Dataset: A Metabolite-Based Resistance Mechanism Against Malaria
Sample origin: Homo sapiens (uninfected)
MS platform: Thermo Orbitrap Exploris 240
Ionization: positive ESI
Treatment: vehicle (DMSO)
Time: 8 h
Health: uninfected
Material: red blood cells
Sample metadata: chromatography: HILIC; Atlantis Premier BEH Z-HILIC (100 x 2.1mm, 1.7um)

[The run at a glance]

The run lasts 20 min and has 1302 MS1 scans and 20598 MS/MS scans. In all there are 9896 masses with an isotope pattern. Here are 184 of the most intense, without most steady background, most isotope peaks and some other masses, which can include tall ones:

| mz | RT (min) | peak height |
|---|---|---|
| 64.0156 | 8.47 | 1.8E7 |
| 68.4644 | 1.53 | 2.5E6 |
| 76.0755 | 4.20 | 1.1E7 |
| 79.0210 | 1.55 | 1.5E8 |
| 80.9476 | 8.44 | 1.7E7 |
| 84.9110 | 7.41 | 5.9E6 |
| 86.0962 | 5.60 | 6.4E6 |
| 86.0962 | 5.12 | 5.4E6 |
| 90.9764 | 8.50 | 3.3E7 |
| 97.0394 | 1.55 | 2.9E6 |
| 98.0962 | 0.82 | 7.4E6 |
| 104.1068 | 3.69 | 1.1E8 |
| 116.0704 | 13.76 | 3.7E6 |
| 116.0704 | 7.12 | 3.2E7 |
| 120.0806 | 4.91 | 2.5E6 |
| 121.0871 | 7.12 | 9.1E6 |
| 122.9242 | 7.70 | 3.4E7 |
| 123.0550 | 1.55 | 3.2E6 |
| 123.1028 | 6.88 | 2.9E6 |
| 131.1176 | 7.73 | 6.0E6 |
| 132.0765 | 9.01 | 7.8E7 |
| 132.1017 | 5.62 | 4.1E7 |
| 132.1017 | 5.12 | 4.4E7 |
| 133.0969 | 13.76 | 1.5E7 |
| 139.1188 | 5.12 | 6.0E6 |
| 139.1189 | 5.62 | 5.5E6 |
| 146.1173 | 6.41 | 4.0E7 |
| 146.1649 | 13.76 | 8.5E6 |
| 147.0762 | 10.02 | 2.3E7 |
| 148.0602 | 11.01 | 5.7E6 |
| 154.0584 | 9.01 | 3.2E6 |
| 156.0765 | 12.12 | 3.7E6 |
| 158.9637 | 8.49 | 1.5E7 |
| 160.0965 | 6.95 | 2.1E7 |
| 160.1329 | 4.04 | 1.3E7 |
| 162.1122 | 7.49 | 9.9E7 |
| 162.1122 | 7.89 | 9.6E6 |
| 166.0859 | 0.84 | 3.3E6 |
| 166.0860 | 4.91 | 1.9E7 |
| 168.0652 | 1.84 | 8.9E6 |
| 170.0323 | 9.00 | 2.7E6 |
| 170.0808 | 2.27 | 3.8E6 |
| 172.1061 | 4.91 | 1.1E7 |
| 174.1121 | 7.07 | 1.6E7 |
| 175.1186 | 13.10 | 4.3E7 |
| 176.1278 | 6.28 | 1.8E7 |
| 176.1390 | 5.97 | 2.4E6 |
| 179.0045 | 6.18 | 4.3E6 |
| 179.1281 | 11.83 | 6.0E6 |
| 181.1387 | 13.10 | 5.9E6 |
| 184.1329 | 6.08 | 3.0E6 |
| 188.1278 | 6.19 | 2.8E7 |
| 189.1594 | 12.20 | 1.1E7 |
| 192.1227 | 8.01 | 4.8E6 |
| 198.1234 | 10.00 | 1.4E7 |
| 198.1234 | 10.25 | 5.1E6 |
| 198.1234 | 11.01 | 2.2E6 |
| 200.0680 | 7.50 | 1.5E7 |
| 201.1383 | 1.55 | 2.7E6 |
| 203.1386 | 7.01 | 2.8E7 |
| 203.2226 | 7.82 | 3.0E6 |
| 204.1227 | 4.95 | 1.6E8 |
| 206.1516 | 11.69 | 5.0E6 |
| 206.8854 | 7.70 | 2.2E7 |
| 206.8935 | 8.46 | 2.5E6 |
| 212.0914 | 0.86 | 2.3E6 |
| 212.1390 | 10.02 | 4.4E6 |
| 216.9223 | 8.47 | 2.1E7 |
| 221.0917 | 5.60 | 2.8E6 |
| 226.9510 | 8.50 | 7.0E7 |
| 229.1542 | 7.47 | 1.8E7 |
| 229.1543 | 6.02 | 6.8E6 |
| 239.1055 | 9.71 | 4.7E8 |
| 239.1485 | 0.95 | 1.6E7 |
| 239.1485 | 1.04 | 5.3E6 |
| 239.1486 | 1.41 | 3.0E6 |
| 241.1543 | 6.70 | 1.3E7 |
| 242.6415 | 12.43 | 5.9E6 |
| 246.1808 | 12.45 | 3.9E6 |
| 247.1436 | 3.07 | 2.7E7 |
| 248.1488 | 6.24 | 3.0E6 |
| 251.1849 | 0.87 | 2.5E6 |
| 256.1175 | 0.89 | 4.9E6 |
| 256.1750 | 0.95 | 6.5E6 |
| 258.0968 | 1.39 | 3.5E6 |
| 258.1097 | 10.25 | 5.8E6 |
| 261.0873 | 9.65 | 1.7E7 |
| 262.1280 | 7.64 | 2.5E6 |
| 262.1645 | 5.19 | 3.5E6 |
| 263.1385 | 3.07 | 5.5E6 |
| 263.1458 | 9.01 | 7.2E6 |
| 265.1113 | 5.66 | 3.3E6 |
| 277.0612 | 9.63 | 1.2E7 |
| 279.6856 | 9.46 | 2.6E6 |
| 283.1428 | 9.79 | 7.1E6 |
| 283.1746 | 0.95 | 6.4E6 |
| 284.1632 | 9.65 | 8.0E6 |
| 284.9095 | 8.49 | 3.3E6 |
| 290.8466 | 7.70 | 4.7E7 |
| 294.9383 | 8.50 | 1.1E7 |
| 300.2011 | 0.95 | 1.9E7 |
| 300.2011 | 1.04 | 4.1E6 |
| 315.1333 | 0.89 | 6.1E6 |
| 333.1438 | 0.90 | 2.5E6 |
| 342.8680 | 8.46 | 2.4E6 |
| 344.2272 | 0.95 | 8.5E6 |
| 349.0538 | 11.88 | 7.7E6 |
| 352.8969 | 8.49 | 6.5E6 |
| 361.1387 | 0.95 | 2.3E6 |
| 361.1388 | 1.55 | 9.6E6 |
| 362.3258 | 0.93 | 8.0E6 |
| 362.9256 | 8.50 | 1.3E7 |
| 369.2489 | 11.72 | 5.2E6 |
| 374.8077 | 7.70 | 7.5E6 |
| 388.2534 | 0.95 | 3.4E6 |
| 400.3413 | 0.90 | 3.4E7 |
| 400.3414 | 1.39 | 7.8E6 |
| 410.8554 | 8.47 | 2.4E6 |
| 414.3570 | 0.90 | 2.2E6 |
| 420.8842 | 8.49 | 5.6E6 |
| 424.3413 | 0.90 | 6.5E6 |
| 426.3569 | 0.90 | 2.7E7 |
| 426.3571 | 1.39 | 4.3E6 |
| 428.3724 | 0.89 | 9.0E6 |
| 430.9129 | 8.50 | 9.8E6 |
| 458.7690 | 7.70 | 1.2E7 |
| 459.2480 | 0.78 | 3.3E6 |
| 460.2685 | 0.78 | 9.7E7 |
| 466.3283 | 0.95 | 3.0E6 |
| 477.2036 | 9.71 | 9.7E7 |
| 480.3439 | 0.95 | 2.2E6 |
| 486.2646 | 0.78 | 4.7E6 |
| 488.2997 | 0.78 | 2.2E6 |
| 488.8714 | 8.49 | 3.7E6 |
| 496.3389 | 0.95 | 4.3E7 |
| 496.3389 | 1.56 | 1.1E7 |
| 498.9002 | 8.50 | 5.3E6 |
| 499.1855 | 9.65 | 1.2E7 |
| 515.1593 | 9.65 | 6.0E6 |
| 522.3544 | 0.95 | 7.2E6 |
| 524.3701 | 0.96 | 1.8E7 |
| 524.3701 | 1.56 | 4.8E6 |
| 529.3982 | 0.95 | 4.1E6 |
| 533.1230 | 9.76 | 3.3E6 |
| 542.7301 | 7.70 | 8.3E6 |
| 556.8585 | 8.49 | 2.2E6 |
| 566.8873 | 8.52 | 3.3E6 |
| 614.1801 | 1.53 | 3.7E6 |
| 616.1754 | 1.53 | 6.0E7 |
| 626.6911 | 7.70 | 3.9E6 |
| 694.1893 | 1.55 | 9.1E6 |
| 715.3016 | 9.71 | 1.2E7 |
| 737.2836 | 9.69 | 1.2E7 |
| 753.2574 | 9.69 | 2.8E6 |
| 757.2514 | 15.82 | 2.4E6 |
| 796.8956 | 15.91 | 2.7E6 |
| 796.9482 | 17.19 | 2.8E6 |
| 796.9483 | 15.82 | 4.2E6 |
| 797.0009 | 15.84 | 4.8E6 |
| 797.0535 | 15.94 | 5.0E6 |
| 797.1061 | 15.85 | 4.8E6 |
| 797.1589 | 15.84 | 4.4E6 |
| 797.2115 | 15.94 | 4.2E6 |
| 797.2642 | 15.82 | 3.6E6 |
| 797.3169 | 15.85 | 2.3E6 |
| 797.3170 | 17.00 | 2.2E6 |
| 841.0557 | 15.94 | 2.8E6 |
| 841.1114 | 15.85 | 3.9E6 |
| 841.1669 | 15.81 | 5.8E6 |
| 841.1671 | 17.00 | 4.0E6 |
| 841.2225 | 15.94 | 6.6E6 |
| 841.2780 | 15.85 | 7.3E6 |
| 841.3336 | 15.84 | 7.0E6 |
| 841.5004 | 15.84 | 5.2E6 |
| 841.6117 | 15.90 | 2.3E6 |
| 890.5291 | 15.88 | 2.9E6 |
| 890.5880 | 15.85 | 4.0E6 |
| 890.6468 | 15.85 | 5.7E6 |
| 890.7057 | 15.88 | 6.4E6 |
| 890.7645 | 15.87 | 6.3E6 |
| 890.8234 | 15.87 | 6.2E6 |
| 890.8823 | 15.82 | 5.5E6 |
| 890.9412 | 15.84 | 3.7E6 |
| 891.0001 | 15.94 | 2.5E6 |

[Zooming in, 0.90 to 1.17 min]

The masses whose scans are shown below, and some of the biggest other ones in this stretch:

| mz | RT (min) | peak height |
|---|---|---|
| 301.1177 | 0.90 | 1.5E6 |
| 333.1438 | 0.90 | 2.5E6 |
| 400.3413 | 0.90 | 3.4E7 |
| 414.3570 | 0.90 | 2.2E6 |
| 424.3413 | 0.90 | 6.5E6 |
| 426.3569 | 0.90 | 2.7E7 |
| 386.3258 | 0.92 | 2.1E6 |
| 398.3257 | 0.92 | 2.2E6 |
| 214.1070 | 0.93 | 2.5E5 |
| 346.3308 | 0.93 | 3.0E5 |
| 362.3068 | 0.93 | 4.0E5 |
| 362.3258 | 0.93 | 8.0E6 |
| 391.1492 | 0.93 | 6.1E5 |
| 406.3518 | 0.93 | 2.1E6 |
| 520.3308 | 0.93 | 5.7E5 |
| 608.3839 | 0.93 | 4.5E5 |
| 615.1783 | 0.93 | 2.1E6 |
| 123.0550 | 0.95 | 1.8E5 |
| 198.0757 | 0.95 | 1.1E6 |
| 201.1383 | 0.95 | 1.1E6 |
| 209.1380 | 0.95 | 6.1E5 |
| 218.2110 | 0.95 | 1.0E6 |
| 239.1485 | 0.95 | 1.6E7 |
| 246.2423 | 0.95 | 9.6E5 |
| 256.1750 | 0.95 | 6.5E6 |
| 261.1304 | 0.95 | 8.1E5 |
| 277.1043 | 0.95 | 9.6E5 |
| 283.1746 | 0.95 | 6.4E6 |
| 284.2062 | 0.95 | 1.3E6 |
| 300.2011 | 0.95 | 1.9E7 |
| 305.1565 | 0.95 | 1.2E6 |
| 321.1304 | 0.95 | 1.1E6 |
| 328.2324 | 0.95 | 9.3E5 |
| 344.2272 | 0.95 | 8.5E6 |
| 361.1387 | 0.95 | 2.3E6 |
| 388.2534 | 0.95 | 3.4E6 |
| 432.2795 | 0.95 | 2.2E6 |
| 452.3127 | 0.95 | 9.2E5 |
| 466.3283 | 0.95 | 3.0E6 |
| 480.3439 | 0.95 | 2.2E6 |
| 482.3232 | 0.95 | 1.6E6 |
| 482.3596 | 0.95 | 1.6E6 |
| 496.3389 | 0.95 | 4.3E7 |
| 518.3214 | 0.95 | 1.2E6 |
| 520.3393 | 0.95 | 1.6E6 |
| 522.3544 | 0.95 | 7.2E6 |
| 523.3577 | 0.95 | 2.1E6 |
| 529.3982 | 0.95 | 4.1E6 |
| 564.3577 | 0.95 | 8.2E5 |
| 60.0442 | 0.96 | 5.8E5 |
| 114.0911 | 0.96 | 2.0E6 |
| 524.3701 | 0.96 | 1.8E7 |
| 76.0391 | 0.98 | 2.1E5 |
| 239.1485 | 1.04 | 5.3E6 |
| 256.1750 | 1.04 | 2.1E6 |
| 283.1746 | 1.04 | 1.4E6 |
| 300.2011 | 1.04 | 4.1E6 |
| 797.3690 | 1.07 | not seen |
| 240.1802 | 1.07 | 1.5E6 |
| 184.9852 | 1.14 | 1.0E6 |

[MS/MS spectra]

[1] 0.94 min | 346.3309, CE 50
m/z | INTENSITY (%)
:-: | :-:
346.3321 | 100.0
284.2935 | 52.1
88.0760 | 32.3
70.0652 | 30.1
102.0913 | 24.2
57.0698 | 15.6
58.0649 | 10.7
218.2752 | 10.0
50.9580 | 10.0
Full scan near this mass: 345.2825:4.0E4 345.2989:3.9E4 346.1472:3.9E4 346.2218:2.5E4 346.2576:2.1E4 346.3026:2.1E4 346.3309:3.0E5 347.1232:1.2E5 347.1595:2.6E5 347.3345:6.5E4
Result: The ion is C20H44NO3+.
Assigned peaks: 346.3321: precursor; 102.0913: C5H12NO+; 88.0760: C4H10NO+; 70.0652: C4H8N+; 58.0649: C3H8N+; 57.0698: C4H9+

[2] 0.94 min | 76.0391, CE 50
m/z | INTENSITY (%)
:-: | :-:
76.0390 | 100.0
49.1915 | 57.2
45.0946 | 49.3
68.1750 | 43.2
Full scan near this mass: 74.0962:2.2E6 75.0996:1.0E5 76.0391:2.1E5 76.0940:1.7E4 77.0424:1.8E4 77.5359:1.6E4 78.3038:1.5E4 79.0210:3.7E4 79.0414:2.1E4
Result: Best ion formula, uncertain: C2H6NO2+. This scan alone may not settle the call. Some main peaks are unassigned, so the spectrum may be mixed.

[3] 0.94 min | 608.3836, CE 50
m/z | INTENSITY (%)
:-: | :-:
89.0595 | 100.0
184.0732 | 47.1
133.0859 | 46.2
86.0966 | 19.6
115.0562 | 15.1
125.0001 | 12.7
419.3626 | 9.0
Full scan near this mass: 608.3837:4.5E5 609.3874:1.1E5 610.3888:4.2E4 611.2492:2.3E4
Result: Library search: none. Formula: undetermined. Fragments with one fitting formula: 133.0859 C6H13O3+, 89.0595 C4H9O2+, 86.0966 C5H12N+. Possible markers: 133.0859 (polyethylene glycol unit), 89.0595 (polyethylene glycol unit).

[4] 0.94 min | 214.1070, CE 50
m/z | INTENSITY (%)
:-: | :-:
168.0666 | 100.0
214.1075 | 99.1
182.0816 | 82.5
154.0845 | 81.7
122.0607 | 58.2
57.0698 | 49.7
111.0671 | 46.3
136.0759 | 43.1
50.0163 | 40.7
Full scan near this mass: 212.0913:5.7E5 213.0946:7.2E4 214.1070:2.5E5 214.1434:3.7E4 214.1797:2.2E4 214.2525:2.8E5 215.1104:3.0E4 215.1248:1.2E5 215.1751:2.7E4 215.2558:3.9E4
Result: Best ion formula, uncertain: C10H16NO4+. The spectrum may be mixed.
Assigned peaks: 214.1075: precursor; 182.0816: C9H12NO3+ (loss of CH4O); 136.0759: C8H10NO+ (loss of C2H6O3); 122.0607: C7H8NO+ (loss of C3H8O3); 57.0698: C4H9+

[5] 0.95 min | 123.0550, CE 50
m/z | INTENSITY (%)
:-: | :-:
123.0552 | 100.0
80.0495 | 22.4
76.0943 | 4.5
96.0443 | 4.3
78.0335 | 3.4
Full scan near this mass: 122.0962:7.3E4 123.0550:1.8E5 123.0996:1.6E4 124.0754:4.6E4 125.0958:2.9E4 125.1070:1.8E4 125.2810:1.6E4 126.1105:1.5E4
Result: [M+H]+ of C6H6N2O; probably Nicotinamide, NC(=O)c1cccnc1 or a near isomer. Class: Pyridines and derivatives.
Assigned peaks: 123.0552: precursor; 96.0443: C5H6NO+ (loss of HCN); 80.0495: C5H6N+ (loss of HNCO); 78.0335: C5H4N+ (loss of CH3NO)
Chance of each structure for C6H6N2O [M+H]+: Nicotinamide, NC(=O)c1cccnc1, p=44%; other, p=56%

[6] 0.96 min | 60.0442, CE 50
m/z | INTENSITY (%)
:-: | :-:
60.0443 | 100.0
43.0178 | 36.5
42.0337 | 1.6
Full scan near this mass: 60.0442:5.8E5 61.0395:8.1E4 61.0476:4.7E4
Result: The ion is C2H6NO+. Possibly formed in the source.
Assigned peaks: 60.0443: precursor; 43.0178: C2H3O+ (loss of NH3); 42.0337: C2H4N+ (loss of H2O)

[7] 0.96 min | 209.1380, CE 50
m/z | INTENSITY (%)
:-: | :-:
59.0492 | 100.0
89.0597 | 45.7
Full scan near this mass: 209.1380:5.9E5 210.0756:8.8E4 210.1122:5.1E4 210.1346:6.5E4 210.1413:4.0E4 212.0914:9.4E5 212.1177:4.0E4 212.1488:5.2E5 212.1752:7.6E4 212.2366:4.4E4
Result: Likely formula C9H20O5 ([M+H]+, ion C9H21O5+).
Assigned peaks: 89.0597: C4H9O2+; 59.0492: C3H7O+
Chance of each structure for C9H20O5 [M+H]+: COCCOCCOCCOCCO, p=21%; other, p=79%

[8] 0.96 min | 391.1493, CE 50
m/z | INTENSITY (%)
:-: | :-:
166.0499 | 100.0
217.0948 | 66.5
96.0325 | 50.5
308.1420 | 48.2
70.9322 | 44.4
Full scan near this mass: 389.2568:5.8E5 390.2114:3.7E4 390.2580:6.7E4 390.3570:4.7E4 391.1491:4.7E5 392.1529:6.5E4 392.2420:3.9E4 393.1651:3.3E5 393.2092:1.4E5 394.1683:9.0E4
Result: Likely formula C19H22N2O7 ([M+H]+, ion C19H23N2O7+). This scan alone may not settle the call.
Assigned peaks: 166.0499: C8H8NO3+; 96.0325: C4H4N2O+•

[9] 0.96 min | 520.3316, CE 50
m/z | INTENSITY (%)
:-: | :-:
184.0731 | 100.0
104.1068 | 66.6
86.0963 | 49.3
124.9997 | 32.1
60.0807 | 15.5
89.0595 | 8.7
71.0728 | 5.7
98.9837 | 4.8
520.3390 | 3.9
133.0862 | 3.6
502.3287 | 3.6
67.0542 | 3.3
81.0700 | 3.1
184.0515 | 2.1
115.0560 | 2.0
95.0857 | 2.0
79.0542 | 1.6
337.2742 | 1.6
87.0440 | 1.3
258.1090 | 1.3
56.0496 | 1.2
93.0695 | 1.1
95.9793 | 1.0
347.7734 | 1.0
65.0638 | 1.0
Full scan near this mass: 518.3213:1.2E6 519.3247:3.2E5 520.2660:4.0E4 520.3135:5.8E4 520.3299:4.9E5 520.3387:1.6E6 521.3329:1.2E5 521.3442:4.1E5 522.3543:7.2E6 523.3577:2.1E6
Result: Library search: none. Formula: undetermined. Fragments with one fitting formula: 104.1068 C5H14NO+, 89.0595 C4H9O2+, 86.0963 C5H12N+, 60.0807 C3H10N+. Possible markers: 104.1068 (choline). The spectrum may be mixed.

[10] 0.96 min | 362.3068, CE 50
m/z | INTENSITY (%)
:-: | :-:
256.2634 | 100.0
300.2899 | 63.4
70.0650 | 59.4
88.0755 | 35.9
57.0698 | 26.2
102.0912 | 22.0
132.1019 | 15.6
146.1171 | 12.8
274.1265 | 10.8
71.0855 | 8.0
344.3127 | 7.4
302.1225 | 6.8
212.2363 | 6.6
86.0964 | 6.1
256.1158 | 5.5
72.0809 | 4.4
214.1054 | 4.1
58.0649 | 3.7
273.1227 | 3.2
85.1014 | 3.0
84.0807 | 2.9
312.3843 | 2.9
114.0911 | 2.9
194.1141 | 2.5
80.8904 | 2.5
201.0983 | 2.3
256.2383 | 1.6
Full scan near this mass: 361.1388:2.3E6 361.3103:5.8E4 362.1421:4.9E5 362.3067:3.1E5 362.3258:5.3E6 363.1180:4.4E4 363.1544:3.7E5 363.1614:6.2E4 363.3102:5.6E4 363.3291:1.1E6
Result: Best ion formula, uncertain: C23H40NO2+. The spectrum may be mixed.
Assigned peaks: 256.2634: C16H34NO+; 212.2363: C14H30N+; 146.1171: C7H16NO2+; 132.1019: C6H14NO2+; 102.0912: C5H12NO+; 88.0755: C4H10NO+; 86.0964: C5H12N+; 72.0809: C4H10N+; 71.0855: C5H11+; 70.0650: C4H8N+; 57.0698: C4H9+

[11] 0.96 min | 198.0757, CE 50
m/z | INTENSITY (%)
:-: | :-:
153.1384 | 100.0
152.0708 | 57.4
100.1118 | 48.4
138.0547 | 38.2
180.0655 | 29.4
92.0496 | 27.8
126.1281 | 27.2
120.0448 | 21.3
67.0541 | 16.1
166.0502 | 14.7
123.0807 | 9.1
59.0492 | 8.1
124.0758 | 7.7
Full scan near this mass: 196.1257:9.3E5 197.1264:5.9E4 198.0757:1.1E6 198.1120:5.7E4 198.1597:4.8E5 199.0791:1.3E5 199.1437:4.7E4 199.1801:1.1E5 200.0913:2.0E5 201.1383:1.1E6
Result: Likely formula C9H11NO4 ([M+H]+, ion C9H12NO4+).
Assigned peaks: 180.0655: C9H10NO3+ (loss of H2O); 166.0502: C8H8NO3+ (loss of CH4O); 152.0708: C8H10NO2+ (loss of CH2O2); 138.0547: C7H8NO2+ (loss of C2H4O2); 124.0758: C7H10NO+ (loss of C2H2O3); 123.0807: C8H11O+ (loss of CHNO3); 120.0448: C7H6NO+ (loss of C2H6O3); 92.0496: C6H6N+; 67.0541: C5H7+; 59.0492: C3H7O+

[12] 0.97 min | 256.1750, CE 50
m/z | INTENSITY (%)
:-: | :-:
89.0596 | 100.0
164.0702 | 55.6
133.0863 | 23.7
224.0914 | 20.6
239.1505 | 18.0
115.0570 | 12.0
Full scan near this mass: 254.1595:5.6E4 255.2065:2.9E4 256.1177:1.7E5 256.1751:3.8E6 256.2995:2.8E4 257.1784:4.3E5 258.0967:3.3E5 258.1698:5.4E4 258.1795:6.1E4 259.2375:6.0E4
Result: The ion is C10H26NO6+. This scan alone may not settle the call.
Assigned peaks: 133.0863: C6H13O3+; 89.0596: C4H9O2+
Chance of each structure for C10H22O6 [M+NH4]+: pentaethylene glycol, OCCOCCOCCOCCOCCO, p=47%; other, p=53%

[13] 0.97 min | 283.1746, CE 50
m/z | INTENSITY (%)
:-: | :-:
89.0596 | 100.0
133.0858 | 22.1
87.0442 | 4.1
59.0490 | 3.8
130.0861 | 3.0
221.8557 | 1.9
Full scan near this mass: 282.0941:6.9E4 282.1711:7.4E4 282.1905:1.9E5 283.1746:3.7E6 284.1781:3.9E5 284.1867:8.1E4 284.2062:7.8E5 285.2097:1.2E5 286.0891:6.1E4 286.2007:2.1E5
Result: Likely Hexaethylene glycol, OCCOCCOCCOCCOCCOCCO (C12H26O7, [M+H]+). Class: Organooxygen compounds.
Assigned peaks: 133.0858: C6H13O3+ from *CCOCCOCCO; 89.0596: C4H9O2+ from *CCOCCO; 87.0442: C4H7O2+
Chance of each structure for C12H26O7 [M+H]+: Hexaethylene glycol, OCCOCCOCCOCCOCCOCCO, p=82%; other, p=18%

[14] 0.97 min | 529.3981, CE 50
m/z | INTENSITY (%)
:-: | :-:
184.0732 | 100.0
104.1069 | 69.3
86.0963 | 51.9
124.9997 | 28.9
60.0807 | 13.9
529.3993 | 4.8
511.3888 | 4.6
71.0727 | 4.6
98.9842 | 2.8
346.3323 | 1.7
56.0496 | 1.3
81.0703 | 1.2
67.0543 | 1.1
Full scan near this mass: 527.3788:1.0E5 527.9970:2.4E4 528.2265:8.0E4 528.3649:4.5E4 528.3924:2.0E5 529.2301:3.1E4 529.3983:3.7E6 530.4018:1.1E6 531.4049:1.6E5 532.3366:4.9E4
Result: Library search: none. Formula candidates: C32H53N2O4+, score 0.72. If right, neutral C32H52N2O4, [M+H]+. Under C32H53N2O4+: assigned ions: 511.3888 C32H51N2O3+, 104.1069 C5H14NO+, 86.0963 C5H12N+, 60.0807 C3H10N+.

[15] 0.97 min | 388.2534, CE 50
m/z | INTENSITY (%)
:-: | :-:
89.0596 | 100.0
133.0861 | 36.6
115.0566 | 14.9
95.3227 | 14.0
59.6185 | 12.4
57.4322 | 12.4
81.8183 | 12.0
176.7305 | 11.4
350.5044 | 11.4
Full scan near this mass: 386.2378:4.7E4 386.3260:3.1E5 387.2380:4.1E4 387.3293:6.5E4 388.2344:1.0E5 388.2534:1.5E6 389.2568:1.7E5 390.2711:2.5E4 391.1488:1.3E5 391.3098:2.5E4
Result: Likely Octaethylene glycol, OCCOCCOCCOCCOCCOCCOCCOCCO (C16H34O9, [M+NH4]+).
Assigned peaks: 133.0861: C6H13O3+ from *CCOCCOCCO; 89.0596: C4H9O2+ from *CCOCCO
Chance of each structure for C16H34O9 [M+NH4]+: Octaethylene glycol, OCCOCCOCCOCCOCCOCCOCCOCCO, p=83%; other, p=17%

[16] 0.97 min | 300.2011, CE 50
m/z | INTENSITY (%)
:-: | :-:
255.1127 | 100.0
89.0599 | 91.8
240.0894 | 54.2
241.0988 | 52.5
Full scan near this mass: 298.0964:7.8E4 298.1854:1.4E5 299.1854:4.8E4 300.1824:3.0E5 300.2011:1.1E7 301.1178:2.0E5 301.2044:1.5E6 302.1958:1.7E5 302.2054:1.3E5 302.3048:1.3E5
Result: Comes out with scan 13, and together they fit one molecule, C12H26O7, as [M+H]+ there and [M+NH4]+ here. That would make the ion C12H30NO7+.

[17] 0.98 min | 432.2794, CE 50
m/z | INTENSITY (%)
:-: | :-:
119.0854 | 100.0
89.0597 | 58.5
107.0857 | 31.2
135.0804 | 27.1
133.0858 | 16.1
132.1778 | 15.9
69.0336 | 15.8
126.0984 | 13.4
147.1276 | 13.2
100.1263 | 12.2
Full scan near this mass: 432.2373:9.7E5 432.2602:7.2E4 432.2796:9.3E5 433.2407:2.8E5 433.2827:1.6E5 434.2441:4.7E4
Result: The ion is C18H42NO10+. This scan alone may not settle the call. The spectrum may be mixed.
Assigned peaks: 135.0804: C9H11O+; 133.0858: C6H13O3+; 119.0854: C9H11+; 107.0857: C8H11+; 89.0597: C4H9O2+; 69.0336: C4H5O+

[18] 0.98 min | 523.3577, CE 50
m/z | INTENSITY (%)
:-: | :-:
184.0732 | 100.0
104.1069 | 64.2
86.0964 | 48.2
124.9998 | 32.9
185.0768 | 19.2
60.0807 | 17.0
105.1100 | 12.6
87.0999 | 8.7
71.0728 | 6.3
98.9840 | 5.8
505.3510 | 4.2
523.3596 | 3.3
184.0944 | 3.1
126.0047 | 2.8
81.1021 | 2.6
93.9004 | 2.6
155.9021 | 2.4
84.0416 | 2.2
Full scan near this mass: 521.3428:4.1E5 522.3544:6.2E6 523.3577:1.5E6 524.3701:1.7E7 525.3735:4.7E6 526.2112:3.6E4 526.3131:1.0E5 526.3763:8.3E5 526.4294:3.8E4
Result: The ion is C26H53NO7P+. Class: Glycerophospholipids. What was isolated is the M+1 isotope of that ion.

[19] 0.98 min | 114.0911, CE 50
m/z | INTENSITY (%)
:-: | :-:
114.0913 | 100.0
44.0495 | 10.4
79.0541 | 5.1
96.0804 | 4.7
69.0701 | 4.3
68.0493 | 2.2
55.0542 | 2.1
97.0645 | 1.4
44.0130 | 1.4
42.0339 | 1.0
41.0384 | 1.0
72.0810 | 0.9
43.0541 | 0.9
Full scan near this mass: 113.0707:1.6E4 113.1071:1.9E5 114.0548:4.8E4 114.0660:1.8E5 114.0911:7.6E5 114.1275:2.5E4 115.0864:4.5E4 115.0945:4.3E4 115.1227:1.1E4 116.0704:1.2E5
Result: Likely Caprolactam, OC1=NCCCCC1 (C6H11NO, [M+H]+). Class: Lactams.
Assigned peaks: 114.0913: precursor; 97.0645: C6H9O+ (loss of NH3); 96.0804: C6H10N+ (loss of H2O); 79.0541: C6H7+ (loss of H2O + NH3); 72.0810: C4H10N+ (loss of C2H2O); 69.0701: C5H9+ (loss of CH3NO); 68.0493: C4H6N+ (loss of C2H6O); 55.0542: C4H7+ (loss of C2H5NO); 44.0495: C2H6N+ (loss of C4H6O); 44.0130: CH2NO+ (loss of C5H10); 43.0541: C3H7+ (loss of C3H5NO); 42.0339: C2H4N+ (loss of C4H8O); 41.0384: C3H5+ (loss of C3H7NO)
Chance of each structure for C6H11NO [M+H]+: Caprolactam, OC1=NCCCCC1, p=80%; Cyclohexanone oxime, ON=C1CCCCC1, p=9%; other, p=11%

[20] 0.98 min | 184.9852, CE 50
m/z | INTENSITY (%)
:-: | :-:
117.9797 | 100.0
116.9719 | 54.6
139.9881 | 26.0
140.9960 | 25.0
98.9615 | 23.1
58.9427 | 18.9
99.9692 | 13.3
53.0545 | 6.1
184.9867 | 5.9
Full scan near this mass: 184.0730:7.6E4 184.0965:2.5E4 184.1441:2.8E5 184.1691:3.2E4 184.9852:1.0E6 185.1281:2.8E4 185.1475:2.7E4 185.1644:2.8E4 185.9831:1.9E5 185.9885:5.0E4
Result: Likely inorganic or metal-containing ion.

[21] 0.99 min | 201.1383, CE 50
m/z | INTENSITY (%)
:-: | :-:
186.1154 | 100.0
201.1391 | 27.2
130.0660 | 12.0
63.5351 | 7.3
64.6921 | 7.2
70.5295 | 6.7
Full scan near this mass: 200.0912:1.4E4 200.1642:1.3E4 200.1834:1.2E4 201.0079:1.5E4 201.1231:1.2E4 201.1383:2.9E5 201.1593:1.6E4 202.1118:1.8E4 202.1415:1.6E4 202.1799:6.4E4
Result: The ion is C13H17N2+.
Assigned peaks: 201.1391: precursor; 186.1154: C12H14N2+•; 130.0660: C9H8N+ (loss of C4H9N)

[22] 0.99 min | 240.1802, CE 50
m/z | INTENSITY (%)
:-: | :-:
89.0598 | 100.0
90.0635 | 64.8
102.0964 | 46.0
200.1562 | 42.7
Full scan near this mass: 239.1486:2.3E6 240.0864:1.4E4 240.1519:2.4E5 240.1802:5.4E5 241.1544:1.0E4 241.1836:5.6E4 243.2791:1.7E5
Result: Best ion formula, uncertain: C10H26NO5+. Some main peaks are unassigned, so the spectrum may be mixed.

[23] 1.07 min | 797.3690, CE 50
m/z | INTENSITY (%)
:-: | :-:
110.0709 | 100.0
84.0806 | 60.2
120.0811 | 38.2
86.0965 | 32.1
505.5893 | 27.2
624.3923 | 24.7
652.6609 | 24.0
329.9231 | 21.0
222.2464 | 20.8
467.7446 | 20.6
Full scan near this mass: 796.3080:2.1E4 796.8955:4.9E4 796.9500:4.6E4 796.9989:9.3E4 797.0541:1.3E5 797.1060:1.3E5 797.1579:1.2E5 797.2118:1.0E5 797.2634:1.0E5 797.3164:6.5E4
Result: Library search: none. Formula: undetermined. Fragments with one fitting formula: 120.0811 C8H10N+, 110.0709 C5H8N3+, 86.0965 C5H12N+, 84.0806 C5H10N+. Possible markers: 120.0811 (phenylalanine immonium), 110.0709 (histidine immonium), 86.0965 (leucine or isoleucine immonium).

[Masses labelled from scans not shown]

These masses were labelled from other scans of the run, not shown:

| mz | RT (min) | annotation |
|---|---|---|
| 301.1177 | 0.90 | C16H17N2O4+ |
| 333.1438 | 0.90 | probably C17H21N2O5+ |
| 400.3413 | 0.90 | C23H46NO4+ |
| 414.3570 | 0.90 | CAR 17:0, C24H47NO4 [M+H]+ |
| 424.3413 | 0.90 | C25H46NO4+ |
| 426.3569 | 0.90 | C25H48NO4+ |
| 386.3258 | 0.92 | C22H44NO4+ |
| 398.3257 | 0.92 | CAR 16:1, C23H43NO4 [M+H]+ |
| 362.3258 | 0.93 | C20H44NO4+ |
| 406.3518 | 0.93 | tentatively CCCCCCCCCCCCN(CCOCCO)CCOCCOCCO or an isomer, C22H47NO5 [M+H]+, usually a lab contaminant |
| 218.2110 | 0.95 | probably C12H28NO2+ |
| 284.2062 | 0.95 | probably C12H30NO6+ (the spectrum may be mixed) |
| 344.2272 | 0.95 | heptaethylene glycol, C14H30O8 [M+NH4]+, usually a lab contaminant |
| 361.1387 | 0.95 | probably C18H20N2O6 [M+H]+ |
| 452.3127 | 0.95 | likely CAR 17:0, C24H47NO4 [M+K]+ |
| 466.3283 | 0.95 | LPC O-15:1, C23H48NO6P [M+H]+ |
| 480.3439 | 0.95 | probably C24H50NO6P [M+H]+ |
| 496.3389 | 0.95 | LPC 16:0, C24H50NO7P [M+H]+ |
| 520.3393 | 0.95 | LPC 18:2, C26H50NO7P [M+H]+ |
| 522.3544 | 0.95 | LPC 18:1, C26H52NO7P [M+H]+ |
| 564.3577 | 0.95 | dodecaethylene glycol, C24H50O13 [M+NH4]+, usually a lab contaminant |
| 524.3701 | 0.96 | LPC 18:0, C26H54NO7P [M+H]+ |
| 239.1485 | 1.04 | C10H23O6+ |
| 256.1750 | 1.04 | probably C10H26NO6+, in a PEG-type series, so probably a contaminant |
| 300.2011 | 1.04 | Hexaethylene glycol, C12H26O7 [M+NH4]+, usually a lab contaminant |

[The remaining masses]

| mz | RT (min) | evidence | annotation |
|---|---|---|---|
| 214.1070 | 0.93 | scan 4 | tentatively C10H16NO4+ (the spectrum may be mixed) |
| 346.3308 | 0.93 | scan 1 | C20H44NO3+ |
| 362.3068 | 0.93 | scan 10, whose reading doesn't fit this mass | no label |
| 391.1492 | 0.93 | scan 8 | probably C19H22N2O7 [M+H]+ |
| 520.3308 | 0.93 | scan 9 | no label |
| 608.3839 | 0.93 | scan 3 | no label |
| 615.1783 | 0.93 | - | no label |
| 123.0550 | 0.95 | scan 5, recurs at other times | likely Nicotinamide or an isomer, C6H6N2O [M+H]+ (perhaps background, or a peak's tail) |
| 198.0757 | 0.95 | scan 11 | probably C9H11NO4 [M+H]+ |
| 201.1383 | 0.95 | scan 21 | C13H17N2+ |
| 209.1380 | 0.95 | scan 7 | probably C9H20O5 [M+H]+ |
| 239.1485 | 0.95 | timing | probably [M+H]+ of the molecule that gives 256.1750 (C10H22O6), in a PEG-type series, so probably a contaminant |
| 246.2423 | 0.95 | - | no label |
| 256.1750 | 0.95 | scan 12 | probably C10H26NO6+, which with 239.1485, 261.1304 and 277.1043 fits [M+NH4]+ of C10H22O6, in a PEG-type series, so probably a contaminant |
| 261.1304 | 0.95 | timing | probably [M+Na]+ of the molecule that gives 256.1750 (C10H22O6), in a PEG-type series, so probably a contaminant |
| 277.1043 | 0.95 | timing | probably [M+K]+ of the molecule that gives 256.1750 (C10H22O6), in a PEG-type series, so probably a contaminant |
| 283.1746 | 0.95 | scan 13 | likely Hexaethylene glycol, C12H26O7 [M+H]+, usually a lab contaminant |
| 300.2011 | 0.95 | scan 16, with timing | probably [M+NH4]+ of the molecule that gives 283.1746 (likely Hexaethylene glycol), usually a lab contaminant |
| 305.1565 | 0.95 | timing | probably [M+Na]+ of the molecule that gives 283.1746 (likely Hexaethylene glycol), usually a lab contaminant |
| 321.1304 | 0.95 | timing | probably [M+K]+ of the molecule that gives 283.1746 (likely Hexaethylene glycol), usually a lab contaminant |
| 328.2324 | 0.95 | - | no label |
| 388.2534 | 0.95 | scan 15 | likely Octaethylene glycol, C16H34O9 [M+NH4]+, usually a lab contaminant |
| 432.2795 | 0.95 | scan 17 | probably C18H42NO10+ (the spectrum may be mixed) |
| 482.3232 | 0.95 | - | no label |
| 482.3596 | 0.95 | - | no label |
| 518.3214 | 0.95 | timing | probably [M+Na]+ of the molecule that gives 496.3389 (LPC 16:0) |
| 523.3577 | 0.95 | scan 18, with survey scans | probably an isotope peak of 522.3544 |
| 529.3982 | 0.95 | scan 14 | no label |
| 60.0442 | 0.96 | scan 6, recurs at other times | C2H6NO+ (perhaps background, or a peak's tail) |
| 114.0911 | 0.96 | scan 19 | likely Caprolactam, C6H11NO [M+H]+, usually a lab contaminant |
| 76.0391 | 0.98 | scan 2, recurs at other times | tentatively C2H6NO2+ (the spectrum may be mixed) (perhaps background, or a peak's tail) |
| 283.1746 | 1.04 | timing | probably [M+H]+ of the molecule that gives 300.2011 (Hexaethylene glycol), usually a lab contaminant |
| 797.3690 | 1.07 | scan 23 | no label |
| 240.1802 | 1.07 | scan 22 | tentatively C10H26NO5+ (the spectrum may be mixed) |
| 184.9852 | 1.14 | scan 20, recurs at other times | probably an inorganic or metal-containing ion (perhaps background, or a peak's tail) |

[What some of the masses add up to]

- At 0.95 min, 4 masses probably come from one molecule, likely Hexaethylene glycol (C12H26O7), usually a lab contaminant: 283.1746 [M+H]+, 305.1565 [M+Na]+, 300.2011 [M+NH4]+ and 321.1304 [M+K]+.
- At 0.95 min, 2 masses probably come from one molecule, LPC 16:0 (C24H50NO7P): 496.3389 [M+H]+ and 518.3214 [M+Na]+.
- At 0.95 min, 4 masses probably come from one molecule, C10H22O6, in a PEG-type series, so probably a contaminant: 256.1750 [M+NH4]+, 239.1485 [M+H]+, 261.1304 [M+Na]+ and 277.1043 [M+K]+.
- At 1.04 min, 2 masses probably come from one molecule, Hexaethylene glycol (C12H26O7), usually a lab contaminant: 300.2011 [M+NH4]+ and 283.1746 [M+H]+.